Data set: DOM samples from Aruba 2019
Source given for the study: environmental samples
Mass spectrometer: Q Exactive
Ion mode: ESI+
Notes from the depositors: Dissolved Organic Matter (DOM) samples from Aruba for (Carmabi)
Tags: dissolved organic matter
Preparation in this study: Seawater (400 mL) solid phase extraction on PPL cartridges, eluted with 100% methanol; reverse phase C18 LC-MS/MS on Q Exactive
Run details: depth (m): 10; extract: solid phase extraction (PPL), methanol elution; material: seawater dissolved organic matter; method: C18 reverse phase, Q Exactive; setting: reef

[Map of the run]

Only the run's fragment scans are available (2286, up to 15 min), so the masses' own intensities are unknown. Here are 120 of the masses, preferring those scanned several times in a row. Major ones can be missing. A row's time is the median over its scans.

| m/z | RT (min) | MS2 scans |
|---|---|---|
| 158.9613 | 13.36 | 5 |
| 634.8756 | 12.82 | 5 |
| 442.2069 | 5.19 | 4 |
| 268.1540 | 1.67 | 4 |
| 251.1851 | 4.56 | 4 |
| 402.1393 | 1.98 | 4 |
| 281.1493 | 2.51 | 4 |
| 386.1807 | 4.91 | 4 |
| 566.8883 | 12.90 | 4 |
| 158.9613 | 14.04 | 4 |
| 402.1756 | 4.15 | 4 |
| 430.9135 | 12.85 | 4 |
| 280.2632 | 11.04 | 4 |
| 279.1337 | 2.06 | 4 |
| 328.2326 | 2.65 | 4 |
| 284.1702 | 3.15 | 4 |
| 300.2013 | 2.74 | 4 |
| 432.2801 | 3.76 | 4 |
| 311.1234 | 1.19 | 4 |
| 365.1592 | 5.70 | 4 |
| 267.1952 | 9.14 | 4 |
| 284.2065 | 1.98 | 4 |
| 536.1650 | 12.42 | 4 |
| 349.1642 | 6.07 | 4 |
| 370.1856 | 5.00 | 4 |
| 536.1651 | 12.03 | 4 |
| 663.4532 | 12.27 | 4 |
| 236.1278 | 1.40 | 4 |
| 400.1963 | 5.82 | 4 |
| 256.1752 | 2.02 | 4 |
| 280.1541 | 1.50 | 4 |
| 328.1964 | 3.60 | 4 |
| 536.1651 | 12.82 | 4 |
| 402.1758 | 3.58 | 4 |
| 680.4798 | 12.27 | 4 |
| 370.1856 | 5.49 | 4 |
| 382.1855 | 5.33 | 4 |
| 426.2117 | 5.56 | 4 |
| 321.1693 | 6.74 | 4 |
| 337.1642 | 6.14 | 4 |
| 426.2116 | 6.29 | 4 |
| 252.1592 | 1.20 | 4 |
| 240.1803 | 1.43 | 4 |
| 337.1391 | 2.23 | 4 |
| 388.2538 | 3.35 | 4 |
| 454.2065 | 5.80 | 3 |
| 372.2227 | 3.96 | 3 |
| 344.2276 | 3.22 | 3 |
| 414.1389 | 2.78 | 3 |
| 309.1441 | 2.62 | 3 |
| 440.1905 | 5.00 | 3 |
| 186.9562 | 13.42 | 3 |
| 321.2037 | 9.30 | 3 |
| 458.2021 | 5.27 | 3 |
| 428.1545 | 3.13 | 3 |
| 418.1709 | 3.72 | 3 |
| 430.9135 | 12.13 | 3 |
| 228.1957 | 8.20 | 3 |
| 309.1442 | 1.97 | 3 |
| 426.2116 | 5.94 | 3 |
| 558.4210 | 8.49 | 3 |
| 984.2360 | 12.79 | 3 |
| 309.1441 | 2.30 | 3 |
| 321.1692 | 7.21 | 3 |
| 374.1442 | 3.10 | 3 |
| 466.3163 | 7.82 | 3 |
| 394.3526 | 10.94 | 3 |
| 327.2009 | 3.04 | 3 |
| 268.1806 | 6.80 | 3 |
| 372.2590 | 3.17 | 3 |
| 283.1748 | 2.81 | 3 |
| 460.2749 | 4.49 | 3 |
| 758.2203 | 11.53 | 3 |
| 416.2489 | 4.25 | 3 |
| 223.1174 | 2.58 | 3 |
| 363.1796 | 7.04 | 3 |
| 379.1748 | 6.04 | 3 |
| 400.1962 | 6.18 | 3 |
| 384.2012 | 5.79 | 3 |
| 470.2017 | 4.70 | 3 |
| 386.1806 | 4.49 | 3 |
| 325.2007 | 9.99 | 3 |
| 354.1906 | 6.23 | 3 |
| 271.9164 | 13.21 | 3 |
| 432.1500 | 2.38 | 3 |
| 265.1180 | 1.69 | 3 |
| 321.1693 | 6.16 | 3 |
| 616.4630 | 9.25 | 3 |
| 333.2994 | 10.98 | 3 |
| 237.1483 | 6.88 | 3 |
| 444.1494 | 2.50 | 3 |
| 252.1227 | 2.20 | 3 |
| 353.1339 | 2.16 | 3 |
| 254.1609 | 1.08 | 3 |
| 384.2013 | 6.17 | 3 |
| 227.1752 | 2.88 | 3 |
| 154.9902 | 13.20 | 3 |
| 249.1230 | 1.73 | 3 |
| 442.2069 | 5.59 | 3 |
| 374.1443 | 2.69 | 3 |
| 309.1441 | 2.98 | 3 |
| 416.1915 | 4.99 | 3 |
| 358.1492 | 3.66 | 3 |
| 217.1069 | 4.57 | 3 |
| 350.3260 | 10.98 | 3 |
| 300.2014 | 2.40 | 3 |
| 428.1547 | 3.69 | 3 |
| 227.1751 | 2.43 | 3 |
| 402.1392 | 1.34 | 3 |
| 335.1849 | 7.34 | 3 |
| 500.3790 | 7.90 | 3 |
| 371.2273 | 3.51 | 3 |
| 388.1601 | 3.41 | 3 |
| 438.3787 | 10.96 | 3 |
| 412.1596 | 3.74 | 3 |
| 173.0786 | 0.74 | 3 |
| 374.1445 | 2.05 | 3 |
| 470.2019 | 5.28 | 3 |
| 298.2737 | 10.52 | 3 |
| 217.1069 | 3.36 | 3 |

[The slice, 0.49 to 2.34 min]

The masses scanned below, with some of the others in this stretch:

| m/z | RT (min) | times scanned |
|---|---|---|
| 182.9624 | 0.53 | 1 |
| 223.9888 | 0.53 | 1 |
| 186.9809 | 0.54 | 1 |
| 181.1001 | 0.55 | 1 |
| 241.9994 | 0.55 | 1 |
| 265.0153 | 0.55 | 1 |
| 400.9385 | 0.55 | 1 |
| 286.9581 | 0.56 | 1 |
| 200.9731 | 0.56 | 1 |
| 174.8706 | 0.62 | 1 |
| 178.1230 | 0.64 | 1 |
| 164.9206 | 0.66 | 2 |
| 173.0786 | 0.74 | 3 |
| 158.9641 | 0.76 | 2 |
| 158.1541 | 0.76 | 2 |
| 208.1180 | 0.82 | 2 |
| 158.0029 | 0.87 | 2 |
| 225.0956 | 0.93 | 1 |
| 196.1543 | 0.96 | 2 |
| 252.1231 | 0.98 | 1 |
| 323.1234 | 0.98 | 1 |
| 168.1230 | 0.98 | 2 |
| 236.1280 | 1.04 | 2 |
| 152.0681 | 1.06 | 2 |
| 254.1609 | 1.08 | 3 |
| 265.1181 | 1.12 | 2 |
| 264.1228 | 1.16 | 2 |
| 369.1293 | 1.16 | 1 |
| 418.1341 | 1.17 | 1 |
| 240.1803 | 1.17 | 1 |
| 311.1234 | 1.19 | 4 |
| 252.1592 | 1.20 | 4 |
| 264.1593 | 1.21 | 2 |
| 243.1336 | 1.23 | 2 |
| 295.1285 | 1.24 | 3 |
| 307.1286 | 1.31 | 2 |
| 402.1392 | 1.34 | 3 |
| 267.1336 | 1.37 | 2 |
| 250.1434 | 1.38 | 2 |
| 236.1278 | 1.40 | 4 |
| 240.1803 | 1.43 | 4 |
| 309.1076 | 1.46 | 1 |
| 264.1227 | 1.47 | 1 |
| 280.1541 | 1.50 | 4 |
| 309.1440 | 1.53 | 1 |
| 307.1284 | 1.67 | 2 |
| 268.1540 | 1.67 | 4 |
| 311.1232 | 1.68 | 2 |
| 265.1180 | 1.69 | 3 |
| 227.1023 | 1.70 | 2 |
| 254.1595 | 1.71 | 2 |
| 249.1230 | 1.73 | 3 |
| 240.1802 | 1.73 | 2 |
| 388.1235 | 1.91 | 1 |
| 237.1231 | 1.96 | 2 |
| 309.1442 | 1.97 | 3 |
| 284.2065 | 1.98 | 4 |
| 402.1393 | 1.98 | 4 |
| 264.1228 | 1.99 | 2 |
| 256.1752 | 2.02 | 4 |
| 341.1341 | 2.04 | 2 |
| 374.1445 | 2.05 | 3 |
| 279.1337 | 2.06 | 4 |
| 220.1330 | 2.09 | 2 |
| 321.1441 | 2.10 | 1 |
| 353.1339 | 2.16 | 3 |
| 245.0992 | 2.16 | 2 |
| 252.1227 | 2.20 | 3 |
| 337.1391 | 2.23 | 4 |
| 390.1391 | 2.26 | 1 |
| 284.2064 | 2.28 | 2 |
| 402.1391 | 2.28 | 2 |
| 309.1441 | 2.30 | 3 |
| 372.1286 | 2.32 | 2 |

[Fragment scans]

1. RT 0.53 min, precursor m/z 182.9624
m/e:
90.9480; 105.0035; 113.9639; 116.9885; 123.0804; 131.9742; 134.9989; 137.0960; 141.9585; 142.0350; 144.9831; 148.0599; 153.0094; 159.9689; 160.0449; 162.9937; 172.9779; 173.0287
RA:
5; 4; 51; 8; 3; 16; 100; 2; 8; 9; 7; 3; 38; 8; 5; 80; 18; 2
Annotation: Likely inorganic or metal-containing ion. This scan alone may not settle the call.

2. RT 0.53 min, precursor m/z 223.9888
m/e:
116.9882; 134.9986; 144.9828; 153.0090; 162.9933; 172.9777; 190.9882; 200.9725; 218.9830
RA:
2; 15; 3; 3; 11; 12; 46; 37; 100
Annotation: Likely metal adduct ion.

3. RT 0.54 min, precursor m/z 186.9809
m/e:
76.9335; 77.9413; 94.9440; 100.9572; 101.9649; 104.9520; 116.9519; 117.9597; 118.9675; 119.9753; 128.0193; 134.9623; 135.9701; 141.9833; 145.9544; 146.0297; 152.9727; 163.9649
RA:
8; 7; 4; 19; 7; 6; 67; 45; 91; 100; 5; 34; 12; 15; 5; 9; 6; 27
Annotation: Likely inorganic or metal-containing ion.

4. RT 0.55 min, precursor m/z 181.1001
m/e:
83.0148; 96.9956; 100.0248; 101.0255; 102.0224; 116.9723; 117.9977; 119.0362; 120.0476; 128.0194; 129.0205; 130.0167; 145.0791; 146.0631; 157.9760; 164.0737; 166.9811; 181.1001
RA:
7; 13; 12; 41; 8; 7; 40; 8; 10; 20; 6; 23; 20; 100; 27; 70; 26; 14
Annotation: Ion formula probably C6H17N2O2S+. This scan alone may not settle the call.

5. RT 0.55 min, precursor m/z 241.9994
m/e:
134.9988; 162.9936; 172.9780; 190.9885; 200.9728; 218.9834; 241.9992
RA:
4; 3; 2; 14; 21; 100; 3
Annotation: Likely inorganic or metal-containing ion.

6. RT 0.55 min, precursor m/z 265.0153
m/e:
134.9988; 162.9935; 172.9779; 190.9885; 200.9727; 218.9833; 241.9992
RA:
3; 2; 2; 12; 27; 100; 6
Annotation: Likely metal adduct ion.

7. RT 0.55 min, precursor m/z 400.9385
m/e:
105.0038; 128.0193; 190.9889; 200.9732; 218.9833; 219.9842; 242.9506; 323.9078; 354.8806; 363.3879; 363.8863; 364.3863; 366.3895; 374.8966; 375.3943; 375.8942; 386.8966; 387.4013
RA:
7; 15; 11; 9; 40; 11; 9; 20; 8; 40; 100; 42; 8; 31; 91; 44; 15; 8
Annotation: Likely inorganic or metal-containing ion. This scan alone may not settle the call.

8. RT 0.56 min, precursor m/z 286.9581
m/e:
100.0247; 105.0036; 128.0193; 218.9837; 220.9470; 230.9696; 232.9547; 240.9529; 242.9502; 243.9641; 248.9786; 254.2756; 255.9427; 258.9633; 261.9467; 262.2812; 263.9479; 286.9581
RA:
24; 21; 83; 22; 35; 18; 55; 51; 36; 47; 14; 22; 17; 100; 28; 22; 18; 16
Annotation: Likely inorganic or metal-containing ion.

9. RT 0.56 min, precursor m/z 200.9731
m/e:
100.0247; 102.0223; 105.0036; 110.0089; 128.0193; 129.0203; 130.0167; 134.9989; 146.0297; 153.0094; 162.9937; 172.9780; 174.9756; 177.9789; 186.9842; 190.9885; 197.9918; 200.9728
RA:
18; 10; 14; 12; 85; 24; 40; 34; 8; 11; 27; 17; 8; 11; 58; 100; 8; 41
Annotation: Reads as calcium adduct ion (CaC8H3NO3+). This scan alone may not settle the call.

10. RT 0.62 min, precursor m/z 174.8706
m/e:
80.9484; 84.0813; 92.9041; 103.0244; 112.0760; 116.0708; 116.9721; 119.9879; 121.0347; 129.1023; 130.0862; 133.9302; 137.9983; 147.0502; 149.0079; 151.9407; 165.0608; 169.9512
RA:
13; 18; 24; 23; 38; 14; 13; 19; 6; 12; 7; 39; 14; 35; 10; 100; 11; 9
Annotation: Unknown.

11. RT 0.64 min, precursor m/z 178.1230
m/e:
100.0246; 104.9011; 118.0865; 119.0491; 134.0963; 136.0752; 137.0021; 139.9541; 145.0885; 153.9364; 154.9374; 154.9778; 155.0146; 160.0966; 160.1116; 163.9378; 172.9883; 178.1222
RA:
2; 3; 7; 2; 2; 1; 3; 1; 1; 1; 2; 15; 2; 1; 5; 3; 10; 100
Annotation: Ion formula probably C11H16NO+. This scan alone may not settle the call.

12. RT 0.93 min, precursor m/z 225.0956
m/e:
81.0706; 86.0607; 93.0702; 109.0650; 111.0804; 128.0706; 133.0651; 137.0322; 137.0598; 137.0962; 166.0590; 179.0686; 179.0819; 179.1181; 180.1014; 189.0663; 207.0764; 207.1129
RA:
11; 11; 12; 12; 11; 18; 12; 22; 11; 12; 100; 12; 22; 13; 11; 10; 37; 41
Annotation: Composition C7H14N4NaO3+; not identified further. This scan alone may not settle the call.

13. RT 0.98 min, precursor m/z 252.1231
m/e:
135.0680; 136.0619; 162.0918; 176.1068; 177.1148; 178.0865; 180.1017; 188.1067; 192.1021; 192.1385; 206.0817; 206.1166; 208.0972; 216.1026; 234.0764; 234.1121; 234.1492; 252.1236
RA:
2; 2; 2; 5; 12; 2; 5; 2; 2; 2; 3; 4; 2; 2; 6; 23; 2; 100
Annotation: Composition C13H18NO4+; not identified further.
Fragment ions:
  162.0918: C10H12NO+ loss of C3H6O3
  176.1068: C11H14NO+ loss of C2H4O3
  177.1148: C11H15NO+•
  178.0865: C10H12NO2+ loss of C3H6O2
  180.1017: C10H14NO2+ loss of C3H4O2
  188.1067: C12H14NO+ loss of CH2O2 + H2O
  192.1021: C11H14NO2+ loss of C2H4O2
  206.0817: C11H12NO3+ loss of C2H6O
  208.0972: C11H14NO3+ loss of C2H4O
  216.1026: C13H14NO2+ loss of 2 H2O
  234.1121: C13H16NO3+ loss of H2O
  252.1236: C13H18NO4+ precursor

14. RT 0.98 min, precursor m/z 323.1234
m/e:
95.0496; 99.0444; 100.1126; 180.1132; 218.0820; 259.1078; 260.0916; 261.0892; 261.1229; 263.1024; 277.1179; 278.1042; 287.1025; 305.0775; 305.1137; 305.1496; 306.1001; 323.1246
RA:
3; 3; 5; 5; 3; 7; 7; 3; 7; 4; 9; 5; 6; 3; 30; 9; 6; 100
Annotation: Composition C15H19N2O6+; not identified further.
Fragment ions:
  95.0496: C6H7O+
  99.0444: C5H7O2+
  100.1126: C6H14N+
  218.0820: C12H12NO3+ loss of C3H7NO3
  259.1078: C14H15N2O3+ loss of CH2O2 + H2O
  260.0916: C14H14NO4+ loss of CH5NO2
  261.1229: C14H17N2O3+ loss of CH2O3
  263.1024: C13H15N2O4+ loss of C2H4O2
  277.1179: C14H17N2O4+ loss of CH2O2
  287.1025: C15H15N2O4+ loss of 2 H2O
  305.1137: C15H17N2O5+ loss of H2O
  323.1246: C15H19N2O6+ precursor

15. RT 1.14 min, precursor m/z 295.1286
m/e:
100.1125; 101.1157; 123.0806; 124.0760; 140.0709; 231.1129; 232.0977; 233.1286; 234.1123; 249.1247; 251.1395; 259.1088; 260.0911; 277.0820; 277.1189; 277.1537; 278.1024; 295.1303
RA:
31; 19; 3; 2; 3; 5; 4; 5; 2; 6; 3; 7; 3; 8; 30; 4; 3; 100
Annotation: Composition C14H19N2O5+; not identified further.
Fragment ions:
  100.1125: C6H14N+ loss of C8H5NO5
  123.0806: C8H11O+ loss of C6H8N2O4
  124.0760: C7H10NO+ loss of C7H9NO4
  140.0709: C7H10NO2+ loss of C7H9NO3
  231.1129: C13H15N2O2+ loss of CH2O2 + H2O
  232.0977: C13H14NO3+ loss of CH5NO2
  233.1286: C13H17N2O2+ loss of CH2O3
  234.1123: C13H16NO3+ loss of CH3NO2
  249.1247: C13H17N2O3+ loss of CH2O2
  251.1395: C13H19N2O3+ loss of CO2
  259.1088: C14H15N2O3+ loss of 2 H2O
  277.1189: C14H17N2O4+ loss of H2O
  278.1024: C14H16NO5+ loss of NH3
  295.1303: C14H19N2O5+ precursor

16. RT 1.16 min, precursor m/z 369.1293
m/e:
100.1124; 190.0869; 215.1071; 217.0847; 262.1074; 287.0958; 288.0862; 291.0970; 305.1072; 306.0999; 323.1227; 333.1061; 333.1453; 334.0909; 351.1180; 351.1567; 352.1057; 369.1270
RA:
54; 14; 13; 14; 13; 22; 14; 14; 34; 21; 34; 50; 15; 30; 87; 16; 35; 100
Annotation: Low-mass fragments fit 100.1124 C6H14N+.

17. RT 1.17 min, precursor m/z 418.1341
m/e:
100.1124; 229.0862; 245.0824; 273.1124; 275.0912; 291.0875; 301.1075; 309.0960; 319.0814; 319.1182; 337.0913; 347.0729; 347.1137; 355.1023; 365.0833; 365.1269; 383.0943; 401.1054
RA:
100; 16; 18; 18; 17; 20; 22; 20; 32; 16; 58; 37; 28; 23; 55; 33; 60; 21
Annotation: Ion formula probably C17H24NO11+.

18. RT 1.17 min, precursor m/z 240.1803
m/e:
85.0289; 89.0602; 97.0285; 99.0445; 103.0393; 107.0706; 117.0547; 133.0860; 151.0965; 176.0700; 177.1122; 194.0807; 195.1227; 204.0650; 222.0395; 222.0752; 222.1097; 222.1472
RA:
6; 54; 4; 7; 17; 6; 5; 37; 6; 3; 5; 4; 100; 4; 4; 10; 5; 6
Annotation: Ion C10H26NO5+, likely [M+NH4]+ of C10H22O5; structure open. Likely class: Organooxygen compounds.
Candidates for C10H22O5 [M+NH4]+, with the chance of each:
  3,6,9,12-Tetraoxatetradecan-1-ol, CCOCCOCCOCCOCCO, p=43%
  none of these, p=57%
Fragment ions:
  85.0289: C4H5O2+
  89.0602: C4H9O2+
  99.0445: C5H7O2+
  103.0393: C4H7O3+
  107.0706: C4H11O3+ loss of C6H15NO2
  117.0547: C5H9O3+
  151.0965: C6H15O4+ loss of C4H11NO
  177.1122: C8H17O4+
  195.1227: C8H19O5+ loss of C2H7N

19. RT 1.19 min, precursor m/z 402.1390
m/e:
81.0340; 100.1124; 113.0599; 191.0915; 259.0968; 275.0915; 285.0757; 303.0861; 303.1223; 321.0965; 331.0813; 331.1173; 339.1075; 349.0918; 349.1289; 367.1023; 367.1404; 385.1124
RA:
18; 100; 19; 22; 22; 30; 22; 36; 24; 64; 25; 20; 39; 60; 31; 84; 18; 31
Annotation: Composition C17H24NO10+; not identified further.
Fragment ions:
  81.0340: C5H5O+
  113.0599: C6H9O2+
  191.0915: C8H15O5+
  259.0968: C15H15O4+
  275.0915: C15H15O5+
  285.0757: C16H13O5+
  303.0861: C16H15O6+
  321.0965: C16H17O7+
  331.0813: C17H15O7+
  339.1075: C16H19O8+ loss of CH5NO2
  349.0918: C17H17O8+ loss of 2 H2O + NH3
  367.1023: C17H19O9+ loss of H2O + NH3

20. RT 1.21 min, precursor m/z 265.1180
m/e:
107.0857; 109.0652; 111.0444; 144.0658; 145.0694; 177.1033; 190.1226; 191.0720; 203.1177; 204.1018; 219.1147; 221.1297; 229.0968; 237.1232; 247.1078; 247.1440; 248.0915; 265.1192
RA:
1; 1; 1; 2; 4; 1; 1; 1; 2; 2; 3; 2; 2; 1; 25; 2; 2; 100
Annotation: Composition C13H17N2O4+; not identified further.
Fragment ions:
  107.0857: C8H11+ loss of C5H6N2O4
  109.0652: C7H9O+ loss of C6H8N2O3
  111.0444: C6H7O2+ loss of C7H10N2O2
  144.0658: C6H10NO3+ loss of C7H7NO
  177.1033: C10H13N2O+ loss of C3H4O3
  190.1226: C12H16NO+ loss of CHNO3
  203.1177: C12H15N2O+ loss of CH2O3
  204.1018: C12H14NO2+ loss of CH3NO2
  221.1297: C12H17N2O2+ loss of CO2
  229.0968: C13H13N2O2+ loss of 2 H2O
  237.1232: C12H17N2O3+ loss of CO
  247.1078: C13H15N2O3+ loss of H2O
  248.0915: C13H14NO4+ loss of NH3
  265.1192: C13H17N2O4+ precursor

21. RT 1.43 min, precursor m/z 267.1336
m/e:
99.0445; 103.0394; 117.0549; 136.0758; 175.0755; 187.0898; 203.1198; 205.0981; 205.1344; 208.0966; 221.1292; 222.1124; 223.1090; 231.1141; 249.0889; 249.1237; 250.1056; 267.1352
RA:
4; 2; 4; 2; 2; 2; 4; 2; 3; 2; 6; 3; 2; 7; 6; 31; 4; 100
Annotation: Composition C13H19N2O4+; not identified further.
Fragment ions:
  99.0445: C5H7O2+ loss of C8H12N2O2
  103.0394: C4H7O3+ loss of C9H12N2O
  117.0549: C5H9O3+ loss of C8H10N2O
  136.0758: C8H10NO+ loss of C5H9NO3
  175.0755: C11H11O2+ loss of C2H8N2O2
  205.0981: C11H13N2O2+ loss of C2H6O2
  205.1344: C12H17N2O+ loss of CH2O3
  208.0966: C11H14NO3+ loss of C2H5NO
  221.1292: C12H17N2O2+ loss of CH2O2
  222.1124: C12H16NO3+ loss of CH3NO
  223.1090: C11H15N2O3+ loss of C2H4O
  231.1141: C13H15N2O2+ loss of 2 H2O
  249.1237: C13H17N2O3+ loss of H2O
  267.1352: C13H19N2O4+ precursor

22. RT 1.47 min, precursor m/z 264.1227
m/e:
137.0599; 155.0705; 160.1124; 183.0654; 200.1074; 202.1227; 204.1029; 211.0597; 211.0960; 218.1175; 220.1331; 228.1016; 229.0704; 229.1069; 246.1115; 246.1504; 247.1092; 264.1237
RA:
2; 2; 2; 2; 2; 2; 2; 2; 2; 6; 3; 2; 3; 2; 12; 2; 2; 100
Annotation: Composition C14H18NO4+; not identified further.
Fragment ions:
  137.0599: C8H9O2+ loss of C6H9NO2
  155.0705: C8H11O3+ loss of C6H7NO
  160.1124: C11H14N+ loss of C3H4O4
  183.0654: C9H11O4+ loss of C5H7N
  200.1074: C13H14NO+ loss of CH2O2 + H2O
  202.1227: C13H16NO+ loss of CH2O3
  204.1029: C12H14NO2+ loss of C2H4O2
  211.0960: C11H15O4+ loss of C3H3N
  218.1175: C13H16NO2+ loss of CH2O2
  220.1331: C13H18NO2+ loss of CO2
  228.1016: C14H14NO2+ loss of 2 H2O
  264.1237: C14H18NO4+ precursor

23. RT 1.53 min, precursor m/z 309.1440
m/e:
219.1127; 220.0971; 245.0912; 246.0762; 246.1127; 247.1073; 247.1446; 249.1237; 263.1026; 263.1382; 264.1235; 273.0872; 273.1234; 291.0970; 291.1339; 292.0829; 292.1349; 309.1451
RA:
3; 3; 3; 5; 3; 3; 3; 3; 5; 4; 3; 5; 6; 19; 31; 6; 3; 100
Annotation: Composition C15H21N2O5+; not identified further.
Fragment ions:
  219.1127: C12H15N2O2+ loss of C3H6O3
  220.0971: C12H14NO3+ loss of C3H7NO2
  246.0762: C13H12NO4+
  246.1127: C14H16NO3+ loss of CH5NO2
  247.1073: C13H15N2O3+ loss of C2H6O2
  247.1446: C14H19N2O2+ loss of CH2O3
  249.1237: C13H17N2O3+ loss of C2H4O2
  263.1026: C13H15N2O4+ loss of C2H6O
  264.1235: C14H18NO4+ loss of CH3NO
  273.1234: C15H17N2O3+ loss of 2 H2O
  291.1339: C15H19N2O4+ loss of H2O
  309.1451: C15H21N2O5+ precursor

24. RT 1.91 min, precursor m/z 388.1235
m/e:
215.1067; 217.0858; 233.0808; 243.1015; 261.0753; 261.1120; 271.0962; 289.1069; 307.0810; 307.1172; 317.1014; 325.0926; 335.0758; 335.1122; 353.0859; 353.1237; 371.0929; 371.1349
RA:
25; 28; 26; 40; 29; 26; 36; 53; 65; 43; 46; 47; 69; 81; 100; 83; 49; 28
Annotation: Ion C16H22NO10+, likely [M+NH4]+ of C16H18O10; structure open.
Fragment ions:
  215.1067: C14H15O2+ loss of C2H7NO8
  217.0858: C13H13O3+ loss of C3H9NO7
  233.0808: C13H13O4+ loss of C3H9NO6
  243.1015: C15H15O3+
  261.0753: C14H13O5+
  261.1120: C15H17O4+ loss of CH5NO6
  307.0810: C15H15O7+
  325.0926: C15H17O8+ loss of CH5NO2
  335.0758: C16H15O8+ loss of 2 H2O + NH3

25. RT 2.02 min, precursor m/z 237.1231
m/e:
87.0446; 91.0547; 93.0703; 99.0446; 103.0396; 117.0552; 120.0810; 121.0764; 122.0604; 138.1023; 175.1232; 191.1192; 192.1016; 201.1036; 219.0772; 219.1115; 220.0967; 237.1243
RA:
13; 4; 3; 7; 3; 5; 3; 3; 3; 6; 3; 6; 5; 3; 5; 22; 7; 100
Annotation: Composition C12H17N2O3+; not identified further.
Fragment ions:
  87.0446: C4H7O2+ loss of C8H10N2O
  91.0547: C7H7+ loss of C5H10N2O3
  93.0703: C7H9+ loss of C5H8N2O3
  99.0446: C5H7O2+ loss of C7H10N2O
  103.0396: C4H7O3+ loss of C8H10N2
  117.0552: C5H9O3+ loss of C7H8N2
  120.0810: C8H10N+ loss of C4H7NO3
  121.0764: C7H9N2+ loss of C5H8O3
  122.0604: C7H8NO+ loss of C5H9NO2
  175.1232: C11H15N2+ loss of CH2O3
  191.1192: C11H15N2O+ loss of CH2O2
  192.1016: C11H14NO2+ loss of CH3NO
  201.1036: C12H13N2O+ loss of 2 H2O
  220.0967: C12H14NO3+ loss of NH3
  237.1243: C12H17N2O3+ precursor

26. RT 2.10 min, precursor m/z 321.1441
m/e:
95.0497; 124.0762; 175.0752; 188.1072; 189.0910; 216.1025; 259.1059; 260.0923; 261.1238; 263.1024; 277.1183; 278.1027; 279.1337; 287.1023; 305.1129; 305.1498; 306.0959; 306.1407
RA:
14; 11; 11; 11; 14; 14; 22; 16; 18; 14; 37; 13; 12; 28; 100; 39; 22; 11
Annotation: Ion formula probably C16H21N2O5+. Another ion of the same compound would help confirm this.
Fragment ions:
  95.0497: C6H7O+
  124.0762: C7H10NO+ loss of C9H11NO4
  175.0752: C11H11O2+ loss of C5H10N2O3
  188.1072: C12H14NO+ loss of C4H7NO4
  189.0910: C12H13O2+ loss of C4H8N2O3
  216.1025: C13H14NO2+ loss of C3H7NO3
  260.0923: C14H14NO4+ loss of C2H7NO
  261.1238: C14H17N2O3+ loss of C2H4O2
  263.1024: C13H15N2O4+ loss of C3H6O
  277.1183: C14H17N2O4+ loss of C2H4O
  278.1027: C14H16NO5+ loss of C2H5N
  279.1337: C14H19N2O4+ loss of C2H2O
  287.1023: C15H15N2O4+
  305.1129: C15H17N2O5+ loss of CH4

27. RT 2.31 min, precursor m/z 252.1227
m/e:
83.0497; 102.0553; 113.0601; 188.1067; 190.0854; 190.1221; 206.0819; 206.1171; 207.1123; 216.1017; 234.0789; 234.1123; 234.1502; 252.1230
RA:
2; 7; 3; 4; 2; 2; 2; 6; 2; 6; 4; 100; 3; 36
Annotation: Ion C13H18NO4+, likely [M+H]+ of C13H17NO4; structure open.
Fragment ions:
  102.0553: C4H8NO2+ loss of C9H10O2
  206.1171: C12H16NO2+ loss of CH2O2
  216.1017: C13H14NO2+ loss of 2 H2O
  234.1123: C13H16NO3+ loss of H2O
  252.1230: C13H18NO4+ precursor

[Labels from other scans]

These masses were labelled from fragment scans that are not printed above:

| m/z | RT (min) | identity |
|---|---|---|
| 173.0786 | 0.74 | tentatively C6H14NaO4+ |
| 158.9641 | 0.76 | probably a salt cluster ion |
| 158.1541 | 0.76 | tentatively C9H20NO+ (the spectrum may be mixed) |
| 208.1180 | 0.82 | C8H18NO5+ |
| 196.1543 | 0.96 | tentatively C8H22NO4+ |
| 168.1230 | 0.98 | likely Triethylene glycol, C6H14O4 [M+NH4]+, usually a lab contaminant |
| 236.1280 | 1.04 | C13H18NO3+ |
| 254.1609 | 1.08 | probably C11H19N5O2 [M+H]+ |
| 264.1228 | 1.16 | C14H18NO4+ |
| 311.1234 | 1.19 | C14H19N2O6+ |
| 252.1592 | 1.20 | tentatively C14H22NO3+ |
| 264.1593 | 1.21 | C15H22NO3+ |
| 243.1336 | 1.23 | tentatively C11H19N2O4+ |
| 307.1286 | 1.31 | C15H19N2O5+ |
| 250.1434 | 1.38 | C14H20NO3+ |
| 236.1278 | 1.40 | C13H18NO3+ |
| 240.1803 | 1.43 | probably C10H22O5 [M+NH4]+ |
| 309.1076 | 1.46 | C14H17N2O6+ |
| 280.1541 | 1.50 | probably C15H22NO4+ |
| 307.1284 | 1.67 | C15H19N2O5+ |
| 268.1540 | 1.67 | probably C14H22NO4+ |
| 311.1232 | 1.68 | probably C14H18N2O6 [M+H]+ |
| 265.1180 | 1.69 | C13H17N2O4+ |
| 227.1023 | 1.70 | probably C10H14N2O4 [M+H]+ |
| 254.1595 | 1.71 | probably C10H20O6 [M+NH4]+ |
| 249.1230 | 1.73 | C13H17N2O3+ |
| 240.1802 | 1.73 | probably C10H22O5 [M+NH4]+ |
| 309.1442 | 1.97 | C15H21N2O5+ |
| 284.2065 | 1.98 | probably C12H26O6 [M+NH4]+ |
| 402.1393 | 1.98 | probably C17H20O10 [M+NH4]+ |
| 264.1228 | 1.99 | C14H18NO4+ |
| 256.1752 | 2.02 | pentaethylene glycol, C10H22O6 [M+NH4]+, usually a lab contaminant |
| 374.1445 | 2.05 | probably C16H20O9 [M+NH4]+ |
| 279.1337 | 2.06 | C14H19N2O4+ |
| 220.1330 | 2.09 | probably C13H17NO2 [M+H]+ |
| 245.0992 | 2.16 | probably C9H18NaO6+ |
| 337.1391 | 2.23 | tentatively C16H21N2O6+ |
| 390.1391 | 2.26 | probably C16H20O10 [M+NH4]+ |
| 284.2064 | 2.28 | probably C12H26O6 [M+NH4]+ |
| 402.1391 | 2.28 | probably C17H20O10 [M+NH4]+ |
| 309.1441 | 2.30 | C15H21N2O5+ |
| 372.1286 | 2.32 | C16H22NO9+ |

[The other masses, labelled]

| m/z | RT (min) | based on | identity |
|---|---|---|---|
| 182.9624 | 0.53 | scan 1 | probably an inorganic or metal-containing ion |
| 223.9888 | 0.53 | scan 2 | probably a metal adduct ion |
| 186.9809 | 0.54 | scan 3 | probably an inorganic or metal-containing ion |
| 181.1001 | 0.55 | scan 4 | tentatively C6H17N2O2S+ |
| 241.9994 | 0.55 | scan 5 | probably an inorganic or metal-containing ion |
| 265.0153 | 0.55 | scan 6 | probably a metal adduct ion |
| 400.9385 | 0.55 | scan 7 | probably an inorganic or metal-containing ion |
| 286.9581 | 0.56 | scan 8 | probably an inorganic or metal-containing ion |
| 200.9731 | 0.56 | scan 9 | probably a calcium adduct ion |
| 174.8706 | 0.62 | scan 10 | unlabelled |
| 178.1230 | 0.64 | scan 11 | tentatively C11H16NO+ |
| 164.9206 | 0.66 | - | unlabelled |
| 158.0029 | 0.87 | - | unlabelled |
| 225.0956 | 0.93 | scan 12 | probably C7H14N4NaO3+ |
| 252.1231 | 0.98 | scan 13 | C13H18NO4+ |
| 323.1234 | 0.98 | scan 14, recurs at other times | C15H19N2O6+ (perhaps background, or a peak's tail) |
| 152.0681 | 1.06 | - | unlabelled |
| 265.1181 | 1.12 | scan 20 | C13H17N2O4+ |
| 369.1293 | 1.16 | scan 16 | unlabelled |
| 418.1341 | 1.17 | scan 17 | tentatively C17H24NO11+ |
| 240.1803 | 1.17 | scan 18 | probably C10H22O5 [M+NH4]+ |
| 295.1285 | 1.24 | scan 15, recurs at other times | C14H19N2O5+ (perhaps background, or a peak's tail) |
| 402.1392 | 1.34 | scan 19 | C17H24NO10+ |
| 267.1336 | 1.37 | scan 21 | C13H19N2O4+ |
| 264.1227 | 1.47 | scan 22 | C14H18NO4+ |
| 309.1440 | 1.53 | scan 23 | C15H21N2O5+ |
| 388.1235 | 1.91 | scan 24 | probably C16H18O10 [M+NH4]+ |
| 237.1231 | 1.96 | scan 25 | C12H17N2O3+ |
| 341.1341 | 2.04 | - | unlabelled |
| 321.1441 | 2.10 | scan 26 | tentatively C16H21N2O5+ |
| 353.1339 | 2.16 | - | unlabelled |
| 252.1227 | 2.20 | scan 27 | probably C13H17NO4 [M+H]+ |